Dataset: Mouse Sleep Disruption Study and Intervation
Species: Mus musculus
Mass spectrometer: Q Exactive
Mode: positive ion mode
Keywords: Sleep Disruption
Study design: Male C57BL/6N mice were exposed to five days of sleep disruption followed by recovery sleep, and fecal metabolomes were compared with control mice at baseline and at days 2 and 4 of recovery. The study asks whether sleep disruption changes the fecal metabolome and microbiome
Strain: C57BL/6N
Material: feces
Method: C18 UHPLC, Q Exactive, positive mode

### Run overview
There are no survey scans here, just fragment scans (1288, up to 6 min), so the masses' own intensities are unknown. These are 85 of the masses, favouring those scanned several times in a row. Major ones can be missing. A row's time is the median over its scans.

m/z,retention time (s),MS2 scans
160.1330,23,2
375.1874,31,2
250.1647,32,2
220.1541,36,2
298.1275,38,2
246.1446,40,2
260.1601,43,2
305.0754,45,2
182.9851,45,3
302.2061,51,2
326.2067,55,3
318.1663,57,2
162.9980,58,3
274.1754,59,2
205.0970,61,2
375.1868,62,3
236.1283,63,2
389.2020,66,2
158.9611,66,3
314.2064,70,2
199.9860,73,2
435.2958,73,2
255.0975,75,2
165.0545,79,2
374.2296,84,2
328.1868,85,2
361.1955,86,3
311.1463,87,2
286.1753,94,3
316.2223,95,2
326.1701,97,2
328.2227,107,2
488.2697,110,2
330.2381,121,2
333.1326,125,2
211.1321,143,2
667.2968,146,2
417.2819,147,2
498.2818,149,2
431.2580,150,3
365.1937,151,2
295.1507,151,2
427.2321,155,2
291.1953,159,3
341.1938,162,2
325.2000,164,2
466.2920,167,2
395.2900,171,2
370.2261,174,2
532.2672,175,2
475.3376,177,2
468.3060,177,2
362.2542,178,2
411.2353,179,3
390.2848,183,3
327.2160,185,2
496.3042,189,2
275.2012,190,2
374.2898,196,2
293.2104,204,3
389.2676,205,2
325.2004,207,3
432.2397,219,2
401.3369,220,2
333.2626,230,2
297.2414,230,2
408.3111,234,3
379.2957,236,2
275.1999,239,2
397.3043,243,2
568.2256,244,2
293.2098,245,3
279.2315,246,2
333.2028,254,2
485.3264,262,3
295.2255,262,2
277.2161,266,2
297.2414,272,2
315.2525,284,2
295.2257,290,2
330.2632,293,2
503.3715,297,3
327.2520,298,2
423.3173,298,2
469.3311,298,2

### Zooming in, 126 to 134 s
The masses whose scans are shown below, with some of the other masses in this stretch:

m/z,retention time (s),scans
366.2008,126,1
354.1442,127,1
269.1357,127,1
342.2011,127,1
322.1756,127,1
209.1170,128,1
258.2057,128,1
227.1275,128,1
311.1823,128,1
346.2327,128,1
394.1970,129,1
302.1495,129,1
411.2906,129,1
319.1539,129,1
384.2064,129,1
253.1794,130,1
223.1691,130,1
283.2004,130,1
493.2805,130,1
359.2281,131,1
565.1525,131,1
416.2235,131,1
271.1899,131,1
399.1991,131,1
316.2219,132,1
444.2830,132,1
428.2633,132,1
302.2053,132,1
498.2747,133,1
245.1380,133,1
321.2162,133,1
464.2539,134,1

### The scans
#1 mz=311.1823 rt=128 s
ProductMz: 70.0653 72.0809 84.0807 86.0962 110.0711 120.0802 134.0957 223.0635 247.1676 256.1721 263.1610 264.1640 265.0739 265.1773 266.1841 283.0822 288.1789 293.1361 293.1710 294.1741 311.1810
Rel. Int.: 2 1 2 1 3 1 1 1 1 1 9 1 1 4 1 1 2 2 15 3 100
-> Neutral losses: H2O to 293.1710, CH2O2 to 265.1773. Fragments with one fitting formula: 86.0962 C5H12N+, 84.0807 C5H10N+, 70.0653 C4H8N+. Ranked ion formulas (unconfirmed): C12H27N2O7+, score 0.10. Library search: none.

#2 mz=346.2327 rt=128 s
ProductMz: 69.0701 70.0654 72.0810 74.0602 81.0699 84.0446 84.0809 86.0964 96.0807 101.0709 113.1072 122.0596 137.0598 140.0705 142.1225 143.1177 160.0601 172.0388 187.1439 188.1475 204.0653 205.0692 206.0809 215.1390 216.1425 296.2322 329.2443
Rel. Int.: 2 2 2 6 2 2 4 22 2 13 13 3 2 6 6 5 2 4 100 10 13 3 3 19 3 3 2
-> C16H32N3O5+; most likely C16H31N3O5 as [M+H]+. No structure assigned. This scan alone may not settle the call.
Peaks:
- 74.0602 = C3H8NO+
- 86.0964 = C5H12N+
- 101.0709 = C4H9N2O+
- 113.1072 = C6H13N2+
- 140.0705 = C7H10NO2+
- 142.1225 = C8H16NO+
- 143.1177 = C7H15N2O+
- 187.1439 = C9H19N2O2+ (loss of C7H13NO3)
- 215.1390 = C10H19N2O3+ (loss of C6H13NO2)

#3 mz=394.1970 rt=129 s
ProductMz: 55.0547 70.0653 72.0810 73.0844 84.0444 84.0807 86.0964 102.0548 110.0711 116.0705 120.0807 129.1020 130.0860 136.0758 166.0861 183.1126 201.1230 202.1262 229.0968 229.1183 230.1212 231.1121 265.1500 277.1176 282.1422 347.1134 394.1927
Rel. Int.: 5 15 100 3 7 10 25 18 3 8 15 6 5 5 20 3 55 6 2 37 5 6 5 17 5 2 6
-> [M+H]+ of C19H27N3O6; a weak lead is Val-Glu-Phe, CC(C)C(N)C(=O)NC(CCC(=O)O)C(=O)NC(Cc1ccccc1)C(=O)O or something close to it. Class: Carboxylic acids and derivatives.
Peaks:
- 55.0547 = C4H7+
- 70.0653 = C4H8N+
- 72.0810 = C4H10N+
- 84.0444 = C4H6NO+
- 84.0807 = C5H10N+
- 86.0964 = C5H12N+
- 102.0548 = C4H8NO2+
- 116.0705 = C5H10NO2+
- 120.0807 = C8H10N+
- 129.1020 = C6H13N2O+
- 130.0860 = C6H12NO2+
- 136.0758 = C8H10NO+
- 166.0861 = C9H12NO2+
- 201.1230 = C9H17N2O3+ (loss of C10H11NO3)
- 229.1183 = C10H17N2O4+ (loss of C9H11NO2)
- 231.1121 = C13H15N2O2+ (loss of C6H13NO4)
- 277.1176 = C14H17N2O4+ (loss of C5H11NO2)
- 394.1927 = C19H28N3O6+ precursor

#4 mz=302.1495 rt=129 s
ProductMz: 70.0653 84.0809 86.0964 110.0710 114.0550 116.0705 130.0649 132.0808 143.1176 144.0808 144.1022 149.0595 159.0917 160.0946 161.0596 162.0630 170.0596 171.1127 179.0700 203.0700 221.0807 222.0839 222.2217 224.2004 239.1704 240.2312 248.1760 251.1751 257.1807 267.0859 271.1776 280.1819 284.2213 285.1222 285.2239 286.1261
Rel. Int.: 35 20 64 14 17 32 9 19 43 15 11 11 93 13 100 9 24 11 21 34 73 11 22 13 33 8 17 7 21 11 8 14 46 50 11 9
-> [M+H]+ of C16H19N3O3; a weak lead is trp-pro, NC(Cc1c[nH]c2ccccc12)C(=O)N1CCCC1C(=O)O or something close to it. Class: Carboxylic acids and derivatives.
Peaks:
- 70.0653 = C4H8N+
- 84.0809 = C5H10N+
- 86.0964 = C5H12N+
- 110.0710 = C5H8N3+ (loss of C11H12O3)
- 114.0550 = C5H8NO2+ (loss of C11H12N2O)
- 116.0705 = C5H10NO2+ (loss of C11H10N2O)
- 130.0649 = C9H8N+ (loss of C7H12N2O3)
- 132.0808 = C9H10N+ (loss of C7H10N2O3)
- 143.1176 = C7H15N2O+ (loss of C9H5NO2)
- 144.0808 = C10H10N+ (loss of C6H10N2O3)
- 144.1022 = C7H14NO2+ (loss of C9H6N2O)
- 149.0595 = C9H9O2+ (loss of C7H11N3O)
- 159.0917 = C10H11N2+ (loss of C6H9NO3)
- 161.0596 = C10H9O2+ (loss of C6H11N3O)
- 170.0596 = C11H8NO+ (loss of C5H12N2O2)
- 171.1127 = C8H15N2O2+ (loss of C8H5NO)
- 179.0700 = C10H11O3+ (loss of C6H9N3)
- 203.0700 = C12H11O3+ (loss of C4H9N3)
- 285.1222 = C16H17N2O3+ (loss of NH3)

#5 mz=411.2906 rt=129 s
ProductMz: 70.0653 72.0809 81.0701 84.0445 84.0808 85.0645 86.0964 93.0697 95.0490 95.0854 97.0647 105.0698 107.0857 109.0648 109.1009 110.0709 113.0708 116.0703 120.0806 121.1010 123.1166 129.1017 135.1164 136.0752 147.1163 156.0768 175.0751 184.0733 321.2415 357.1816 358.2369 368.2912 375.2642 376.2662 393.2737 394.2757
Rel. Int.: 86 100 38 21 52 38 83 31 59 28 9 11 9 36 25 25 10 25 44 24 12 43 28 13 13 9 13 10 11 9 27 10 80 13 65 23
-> Fragments with one fitting formula: 135.1164 C10H15+, 123.1166 C9H15+, 120.0806 C8H10N+, 116.0703 C5H10NO2+, 113.0708 C5H9N2O+, 109.1009 C8H13+, 107.0857 C8H11+, 105.0698 C8H9+, 95.0854 C7H11+, 93.0697 C7H9+, 86.0964 C5H12N+, 84.0808 C5H10N+, 84.0445 C4H6NO+, 81.0701 C6H9+, 72.0809 C4H10N+, 70.0653 C4H8N+. Formula: undetermined. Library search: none.

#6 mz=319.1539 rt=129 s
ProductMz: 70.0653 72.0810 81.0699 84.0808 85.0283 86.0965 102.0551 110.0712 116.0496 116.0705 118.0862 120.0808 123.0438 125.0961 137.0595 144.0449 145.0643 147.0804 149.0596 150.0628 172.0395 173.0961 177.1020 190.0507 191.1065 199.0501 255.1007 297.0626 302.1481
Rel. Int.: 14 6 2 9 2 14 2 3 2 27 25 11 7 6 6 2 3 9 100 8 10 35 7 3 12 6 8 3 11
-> Neutral losses: C6H10O4 to 173.0961. Fragments with one fitting formula: 120.0808 C8H10N+, 118.0862 C5H12NO2+, 116.0705 C5H10NO2+, 86.0965 C5H12N+, 84.0808 C5H10N+, 72.0810 C4H10N+, 70.0653 C4H8N+. Formula: undetermined. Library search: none.

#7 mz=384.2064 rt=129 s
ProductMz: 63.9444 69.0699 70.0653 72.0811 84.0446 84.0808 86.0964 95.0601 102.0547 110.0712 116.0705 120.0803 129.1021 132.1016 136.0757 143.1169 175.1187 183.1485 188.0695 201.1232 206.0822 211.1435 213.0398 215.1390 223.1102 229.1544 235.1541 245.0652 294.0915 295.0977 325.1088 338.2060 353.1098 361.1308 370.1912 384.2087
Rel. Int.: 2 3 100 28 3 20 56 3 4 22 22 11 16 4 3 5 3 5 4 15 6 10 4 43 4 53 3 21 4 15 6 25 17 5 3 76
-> Fragments with one fitting formula: 120.0803 C8H10N+, 116.0705 C5H10NO2+, 86.0964 C5H12N+, 84.0808 C5H10N+, 72.0811 C4H10N+, 70.0653 C4H8N+. Formula: undetermined. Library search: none.

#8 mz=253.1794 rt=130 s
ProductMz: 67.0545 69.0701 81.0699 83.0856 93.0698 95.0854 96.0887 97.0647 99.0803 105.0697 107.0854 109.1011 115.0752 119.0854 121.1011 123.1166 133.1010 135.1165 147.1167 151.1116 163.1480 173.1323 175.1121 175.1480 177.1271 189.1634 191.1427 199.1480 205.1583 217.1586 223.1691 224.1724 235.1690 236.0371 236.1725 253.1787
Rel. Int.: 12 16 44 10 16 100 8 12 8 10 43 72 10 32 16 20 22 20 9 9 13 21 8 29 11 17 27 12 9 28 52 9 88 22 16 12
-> Composition C15H25O3+; not identified further.
Peaks:
- 67.0545 = C5H7+ (loss of C10H18O3)
- 69.0701 = C5H9+ (loss of C10H16O3)
- 81.0699 = C6H9+ (loss of C9H16O3)
- 83.0856 = C6H11+ (loss of C9H14O3)
- 93.0698 = C7H9+ (loss of C8H16O3)
- 95.0854 = C7H11+ (loss of C8H14O3)
- 97.0647 = C6H9O+ (loss of C9H16O2)
- 99.0803 = C6H11O+ (loss of C9H14O2)
- 105.0697 = C8H9+ (loss of C7H16O3)
- 107.0854 = C8H11+ (loss of C7H14O3)
- 109.1011 = C8H13+ (loss of C7H12O3)
- 115.0752 = C6H11O2+ (loss of C9H14O)
- 119.0854 = C9H11+ (loss of C6H14O3)
- 123.1166 = C9H15+ (loss of C6H10O3)
- 133.1010 = C10H13+ (loss of C5H12O3)
- 135.1165 = C10H15+ (loss of C5H10O3)
- 147.1167 = C11H15+ (loss of C4H10O3)
- 151.1116 = C10H15O+ (loss of C5H10O2)
- 163.1480 = C12H19+ (loss of C3H6O3)
- 173.1323 = C13H17+
- 175.1121 = C12H15O+
- 175.1480 = C13H19+ (loss of C2H6O3)
- 177.1271 = C12H17O+ (loss of C3H8O2)
- 189.1634 = C14H21+ (loss of CH2O2 + H2O)
- 191.1427 = C13H19O+ (loss of C2H6O2)
- 199.1480 = C15H19+ (loss of 3 H2O)
- 205.1583 = C14H21O+ (loss of CH4O2)
- 217.1586 = C15H21O+ (loss of 2 H2O)
- 223.1691 = C14H23O2+ (loss of CH2O)
- 235.1690 = C15H23O2+ (loss of H2O)
- 253.1787 = C15H25O3+ precursor

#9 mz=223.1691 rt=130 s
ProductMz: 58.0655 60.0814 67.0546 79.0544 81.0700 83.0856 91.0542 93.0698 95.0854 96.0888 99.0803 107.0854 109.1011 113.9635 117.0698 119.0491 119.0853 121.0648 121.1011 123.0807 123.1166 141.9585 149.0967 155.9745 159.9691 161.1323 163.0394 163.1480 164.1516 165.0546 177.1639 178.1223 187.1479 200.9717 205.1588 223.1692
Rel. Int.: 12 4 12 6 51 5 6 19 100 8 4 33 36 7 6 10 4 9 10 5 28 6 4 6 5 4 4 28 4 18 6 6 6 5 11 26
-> Composition C14H23O2+; not identified further.
Structure candidates for C14H22O2 [M+H]+, most likely first:
- 14-methyl-1-oxacyclotetradeca-3,5-dien-2-one, CC1CCCCCCCC=CC=CC(=O)O1 5%
- 13-ethyl-1-oxacyclotrideca-6,9-dien-2-one, CCC1CCC=CCC=CCCCC(=O)O1 4%
- not listed 91%
Peaks:
- 67.0546 = C5H7+ (loss of C9H16O2)
- 79.0544 = C6H7+ (loss of C8H16O2)
- 81.0700 = C6H9+ (loss of C8H14O2)
- 83.0856 = C6H11+ (loss of C8H12O2)
- 91.0542 = C7H7+ (loss of C7H16O2)
- 93.0698 = C7H9+ (loss of C7H14O2)
- 95.0854 = C7H11+ (loss of C7H12O2)
- 107.0854 = C8H11+ (loss of C6H12O2)
- 109.1011 = C8H13+ (loss of C6H10O2)
- 117.0698 = C9H9+
- 119.0491 = C8H7O+
- 119.0853 = C9H11+ (loss of C5H12O2)
- 121.0648 = C8H9O+ (loss of C6H14O)
- 123.0807 = C8H11O+ (loss of C6H12O)
- 123.1166 = C9H15+ (loss of C5H8O2)
- 161.1323 = C12H17+ (loss of C2H6O2)
- 163.1480 = C12H19+ (loss of C2H4O2)
- 177.1639 = C13H21+ (loss of CH2O2)
- 187.1479 = C14H19+ (loss of 2 H2O)
- 205.1588 = C14H21O+ (loss of H2O)
- 223.1692 = C14H23O2+ precursor

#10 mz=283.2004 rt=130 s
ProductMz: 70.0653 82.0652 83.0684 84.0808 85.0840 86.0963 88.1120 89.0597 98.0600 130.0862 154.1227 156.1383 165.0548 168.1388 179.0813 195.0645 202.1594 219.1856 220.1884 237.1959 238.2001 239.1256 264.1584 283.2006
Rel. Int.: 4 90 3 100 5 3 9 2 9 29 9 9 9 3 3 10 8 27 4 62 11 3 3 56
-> Composition C15H27N2O3+; not identified further.
Peaks:
- 82.0652 = C5H8N+
- 84.0808 = C5H10N+ (loss of C10H17NO3)
- 88.1120 = C5H14N+ (loss of C10H13NO3)
- 98.0600 = C5H8NO+ (loss of C10H19NO2)
- 130.0862 = C6H12NO2+ (loss of C9H15NO)
- 154.1227 = C9H16NO+ (loss of C6H11NO2)
- 156.1383 = C9H18NO+ (loss of C6H9NO2)
- 202.1594 = C14H20N+
- 219.1856 = C14H23N2+ (loss of CH2O2 + H2O)
- 237.1959 = C14H25N2O+ (loss of CH2O2)
- 283.2006 = C15H27N2O3+ precursor

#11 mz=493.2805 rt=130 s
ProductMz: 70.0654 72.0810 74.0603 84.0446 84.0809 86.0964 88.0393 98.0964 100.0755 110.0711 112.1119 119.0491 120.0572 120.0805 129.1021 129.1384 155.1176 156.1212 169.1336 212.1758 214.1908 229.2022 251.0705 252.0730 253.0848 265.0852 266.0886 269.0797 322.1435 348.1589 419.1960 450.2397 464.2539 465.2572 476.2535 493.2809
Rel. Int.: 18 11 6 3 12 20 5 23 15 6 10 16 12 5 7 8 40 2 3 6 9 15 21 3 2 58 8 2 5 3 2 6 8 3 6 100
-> [M+H]+ of C28H36N4O4; a weak lead is O=C1C2c3cc(ccc3OC2c2ccc(O)cc2)C2CC(O)=NCCCN1CCCCNCCCN2 or something close to it.
Structure candidates for C28H36N4O4 [M+H]+, most likely first:
- O=C1C2c3cc(ccc3OC2c2ccc(O)cc2)C2CC(O)=NCCCN1CCCCNCCCN2 35%
- O=C1CC2NCCCNCCCCN(CCCN1)C(=O)C=Cc1ccc(O)c(c1)Oc1ccc2cc1 12%
- O=C1CC2NCCCNCCCCN(CCCN1)C(=O)C1c3c(cccc32)OC1c1ccc(O)cc1 11%
- O=C1CC2NCCCCNCCCN(CCCN1)C(=O)C1c3cc2ccc3OC1c1ccc(O)cc1 6%
- not listed 36%
Peaks:
- 70.0654 = C4H8N+
- 72.0810 = C4H10N+
- 74.0603 = C3H8NO+
- 84.0446 = C4H6NO+
- 84.0809 = C5H10N+
- 86.0964 = C5H12N+
- 88.0393 = C3H6NO2+
- 98.0964 = C6H12N+
- 100.0755 = C5H10NO+
- 110.0711 = C5H8N3+
- 112.1119 = C7H14N+
- 119.0491 = C8H7O+
- 120.0805 = C8H10N+
- 129.1021 = C6H13N2O+
- 129.1384 = C7H17N2+
- 155.1176 = C8H15N2O+
- 169.1336 = C9H17N2O+
- 212.1758 = C11H22N3O+
- 214.1908 = C11H24N3O+
- 229.2022 = C11H25N4O+
- 251.0705 = C16H11O3+
- 265.0852 = C17H13O3+
- 322.1435 = C20H20NO3+ (loss of C8H17N3O)
- 348.1589 = C22H22NO3+ (loss of C6H15N3O)
- 419.1960 = C25H27N2O4+ (loss of C3H10N2)
- 450.2397 = C26H32N3O4+ (loss of C2H5N)
- 464.2539 = C27H34N3O4+ (loss of CH3N)
- 476.2535 = C28H34N3O4+ (loss of NH3)
- 493.2809 = C28H37N4O4+ precursor

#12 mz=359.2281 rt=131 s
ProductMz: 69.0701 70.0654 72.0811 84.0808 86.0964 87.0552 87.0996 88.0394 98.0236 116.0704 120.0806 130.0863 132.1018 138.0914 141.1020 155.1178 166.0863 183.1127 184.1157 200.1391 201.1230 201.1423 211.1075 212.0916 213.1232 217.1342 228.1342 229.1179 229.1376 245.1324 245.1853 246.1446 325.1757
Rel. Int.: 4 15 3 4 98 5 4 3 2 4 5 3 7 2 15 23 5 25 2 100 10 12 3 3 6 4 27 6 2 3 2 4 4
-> [M+H]+ of C16H30N4O5; a weak lead is Asn-Leu-Ile, CCC(C)C(NC(=O)C(CC(C)C)NC(=O)C(N)CC(N)=O)C(=O)O or something close to it. Class: Polypeptides.
Peaks:
- 69.0701 = C5H9+
- 70.0654 = C4H8N+
- 84.0808 = C5H10N+
- 86.0964 = C5H12N+
- 87.0552 = C3H7N2O+
- 120.0806 = C8H10N+
- 132.1018 = C6H14NO2+
- 141.1020 = C7H13N2O+
- 155.1178 = C8H15N2O+
- 166.0863 = C9H12NO2+ (loss of C7H19N3O3)
- 183.1127 = C9H15N2O2+ (loss of C7H16N2O3)
- 200.1391 = C9H18N3O2+ (loss of C7H13NO3)
- 201.1230 = C9H17N2O3+ (loss of C7H14N2O2)
- 213.1232 = C10H17N2O3+ (loss of C6H14N2O2)
- 228.1342 = C10H18N3O3+ (loss of C6H13NO2)
- 229.1179 = C10H17N2O4+ (loss of C6H14N2O)
- 246.1446 = C10H20N3O4+ (loss of C6H11NO)

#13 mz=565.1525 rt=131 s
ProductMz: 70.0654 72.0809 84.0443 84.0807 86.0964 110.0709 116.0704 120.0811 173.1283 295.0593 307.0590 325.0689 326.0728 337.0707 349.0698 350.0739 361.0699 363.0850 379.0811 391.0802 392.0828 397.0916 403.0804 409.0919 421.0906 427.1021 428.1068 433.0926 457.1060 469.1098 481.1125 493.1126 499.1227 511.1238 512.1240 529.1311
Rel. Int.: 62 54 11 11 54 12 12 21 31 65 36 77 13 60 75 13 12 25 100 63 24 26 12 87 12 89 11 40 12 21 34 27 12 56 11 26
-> Neutral losses: 2 H2O to 529.1311, 3 H2O to 511.1238. Fragments with one fitting formula: 120.0811 C8H10N+, 116.0704 C5H10NO2+, 86.0964 C5H12N+, 84.0807 C5H10N+, 84.0443 C4H6NO+, 72.0809 C4H10N+, 70.0654 C4H8N+. Ranked ion formulas (unconfirmed): C21H29N2O16+, score 0.15. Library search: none.

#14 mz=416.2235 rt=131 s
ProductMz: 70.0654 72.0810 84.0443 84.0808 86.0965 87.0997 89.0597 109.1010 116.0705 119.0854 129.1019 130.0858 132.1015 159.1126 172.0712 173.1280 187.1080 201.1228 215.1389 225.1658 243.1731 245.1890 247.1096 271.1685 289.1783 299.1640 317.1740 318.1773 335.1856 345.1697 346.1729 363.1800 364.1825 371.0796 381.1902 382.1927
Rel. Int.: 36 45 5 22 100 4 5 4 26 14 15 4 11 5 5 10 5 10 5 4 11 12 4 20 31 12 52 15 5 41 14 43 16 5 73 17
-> Composition C20H34NO8+; not identified further.
Peaks:
- 89.0597 = C4H9O2+
- 109.1010 = C8H13+
- 119.0854 = C9H11+
- 243.1731 = C17H23O+
- 245.1890 = C17H25O+ (loss of C3H9NO7)
- 271.1685 = C18H23O2+
- 289.1783 = C18H25O3+
- 299.1640 = C19H23O3+
- 317.1740 = C19H25O4+
- 335.1856 = C19H27O5+
- 345.1697 = C20H25O5+
- 363.1800 = C20H27O6+ (loss of 2 H2O + NH3)
- 381.1902 = C20H29O7+ (loss of H2O + NH3)

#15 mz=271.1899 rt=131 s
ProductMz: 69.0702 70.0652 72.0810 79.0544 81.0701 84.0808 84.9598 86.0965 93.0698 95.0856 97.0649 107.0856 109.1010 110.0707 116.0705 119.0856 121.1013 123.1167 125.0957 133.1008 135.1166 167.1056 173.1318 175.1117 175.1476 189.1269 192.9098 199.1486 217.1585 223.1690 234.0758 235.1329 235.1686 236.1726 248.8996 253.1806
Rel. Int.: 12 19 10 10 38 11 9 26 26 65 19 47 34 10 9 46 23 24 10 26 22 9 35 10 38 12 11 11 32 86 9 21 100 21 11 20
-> Neutral losses: H2O to 253.1806, 2 H2O to 235.1686, 3 H2O to 217.1585. Fragments with one fitting formula: 135.1166 C10H15+, 123.1167 C9H15+, 109.1010 C8H13+, 107.0856 C8H11+, 95.0856 C7H11+, 93.0698 C7H9+, 86.0965 C5H12N+, 84.0808 C5H10N+, 81.0701 C6H9+, 79.0544 C6H7+, 72.0810 C4H10N+, 70.0652 C4H8N+, 69.0702 C5H9+. Formula: undetermined. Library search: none.

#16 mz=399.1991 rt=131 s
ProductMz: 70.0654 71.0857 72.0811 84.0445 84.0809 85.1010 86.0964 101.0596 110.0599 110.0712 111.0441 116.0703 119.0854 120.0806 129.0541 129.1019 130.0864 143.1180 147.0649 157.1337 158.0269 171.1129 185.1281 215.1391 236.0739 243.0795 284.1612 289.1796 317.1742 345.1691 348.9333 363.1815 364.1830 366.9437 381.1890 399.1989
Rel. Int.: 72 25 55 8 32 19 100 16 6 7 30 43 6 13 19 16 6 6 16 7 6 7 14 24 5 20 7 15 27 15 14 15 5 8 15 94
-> Neutral losses: H2O to 381.1890, 3 H2O to 345.1691. Fragments with one fitting formula: 120.0806 C8H10N+, 119.0854 C9H11+, 116.0703 C5H10NO2+, 86.0964 C5H12N+, 85.1010 C6H13+, 84.0809 C5H10N+, 84.0445 C4H6NO+, 72.0811 C4H10N+, 71.0857 C5H11+, 70.0654 C4H8N+. Formula: undetermined. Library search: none.

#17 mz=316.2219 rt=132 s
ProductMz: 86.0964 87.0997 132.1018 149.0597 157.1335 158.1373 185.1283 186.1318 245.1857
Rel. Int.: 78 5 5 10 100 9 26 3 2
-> C15H30N3O4+; most likely C15H29N3O4 as [M+H]+. No structure assigned.
Structure candidates for C15H29N3O4 [M+H]+, most likely first:
- Ala-Ile-Ile, CCC(C)C(NC(=O)C(NC(=O)C(C)N)C(C)CC)C(=O)O 8%
- Ala-Ile-Leu, CCC(C)C(NC(=O)C(C)N)C(=O)NC(CC(C)C)C(=O)O 6%
- Ala-Leu-Ile, CCC(C)C(NC(=O)C(CC(C)C)NC(=O)C(C)N)C(=O)O 5%
- Ala-Leu-Leu, CC(C)CC(NC(=O)C(CC(C)C)NC(=O)C(C)N)C(=O)O 3%
- not listed 78%
Peaks:
- 86.0964 = C5H12N+
- 132.1018 = C6H14NO2+ (loss of C9H16N2O2)
- 149.0597 = C9H9O2+
- 157.1335 = C8H17N2O+ (loss of C7H13NO3)
- 185.1283 = C9H17N2O2+ (loss of C6H13NO2)

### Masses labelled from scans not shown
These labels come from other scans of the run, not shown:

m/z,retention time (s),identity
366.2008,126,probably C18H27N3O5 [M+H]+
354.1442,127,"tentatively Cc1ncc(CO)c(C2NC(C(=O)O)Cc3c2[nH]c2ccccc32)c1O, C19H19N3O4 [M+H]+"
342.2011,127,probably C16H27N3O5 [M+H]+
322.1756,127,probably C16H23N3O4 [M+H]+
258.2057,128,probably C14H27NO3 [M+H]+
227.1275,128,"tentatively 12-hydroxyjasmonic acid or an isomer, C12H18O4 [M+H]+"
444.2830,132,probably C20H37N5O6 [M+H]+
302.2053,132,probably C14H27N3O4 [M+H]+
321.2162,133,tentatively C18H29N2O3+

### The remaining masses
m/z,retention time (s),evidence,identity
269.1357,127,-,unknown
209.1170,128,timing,probably [M+H-H2O]+ of the molecule that gives 227.1275 (tentatively 12-hydroxyjasmonic acid or an isomer)
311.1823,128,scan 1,unknown
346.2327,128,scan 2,probably C16H31N3O5 [M+H]+
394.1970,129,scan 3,"tentatively Val-Glu-Phe or an isomer, C19H27N3O6 [M+H]+"
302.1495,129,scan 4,"tentatively trp-pro or an isomer, C16H19N3O3 [M+H]+"
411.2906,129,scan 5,unknown
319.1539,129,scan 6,unknown
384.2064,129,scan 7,unknown
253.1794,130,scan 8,C15H25O3+
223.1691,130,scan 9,C14H23O2+
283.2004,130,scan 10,C15H27N2O3+
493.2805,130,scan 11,"tentatively O=C1C2c3cc(ccc3OC2c2ccc(O)cc2)C2CC(O)=NCCCN1CCCCNCCCN2 or an isomer, C28H36N4O4 [M+H]+"
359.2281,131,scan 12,"tentatively Asn-Leu-Ile or an isomer, C16H30N4O5 [M+H]+"
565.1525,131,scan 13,unknown
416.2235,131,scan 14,C20H34NO8+
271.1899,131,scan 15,unknown
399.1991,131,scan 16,unknown
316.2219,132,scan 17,probably C15H29N3O4 [M+H]+
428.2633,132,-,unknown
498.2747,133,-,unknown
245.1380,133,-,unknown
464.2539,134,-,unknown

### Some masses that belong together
- At 128 s, 2 masses probably come from one molecule, tentatively 12-hydroxyjasmonic acid or an isomer (C12H18O4): 227.1275 [M+H]+ and 209.1170 [M+H-H2O]+.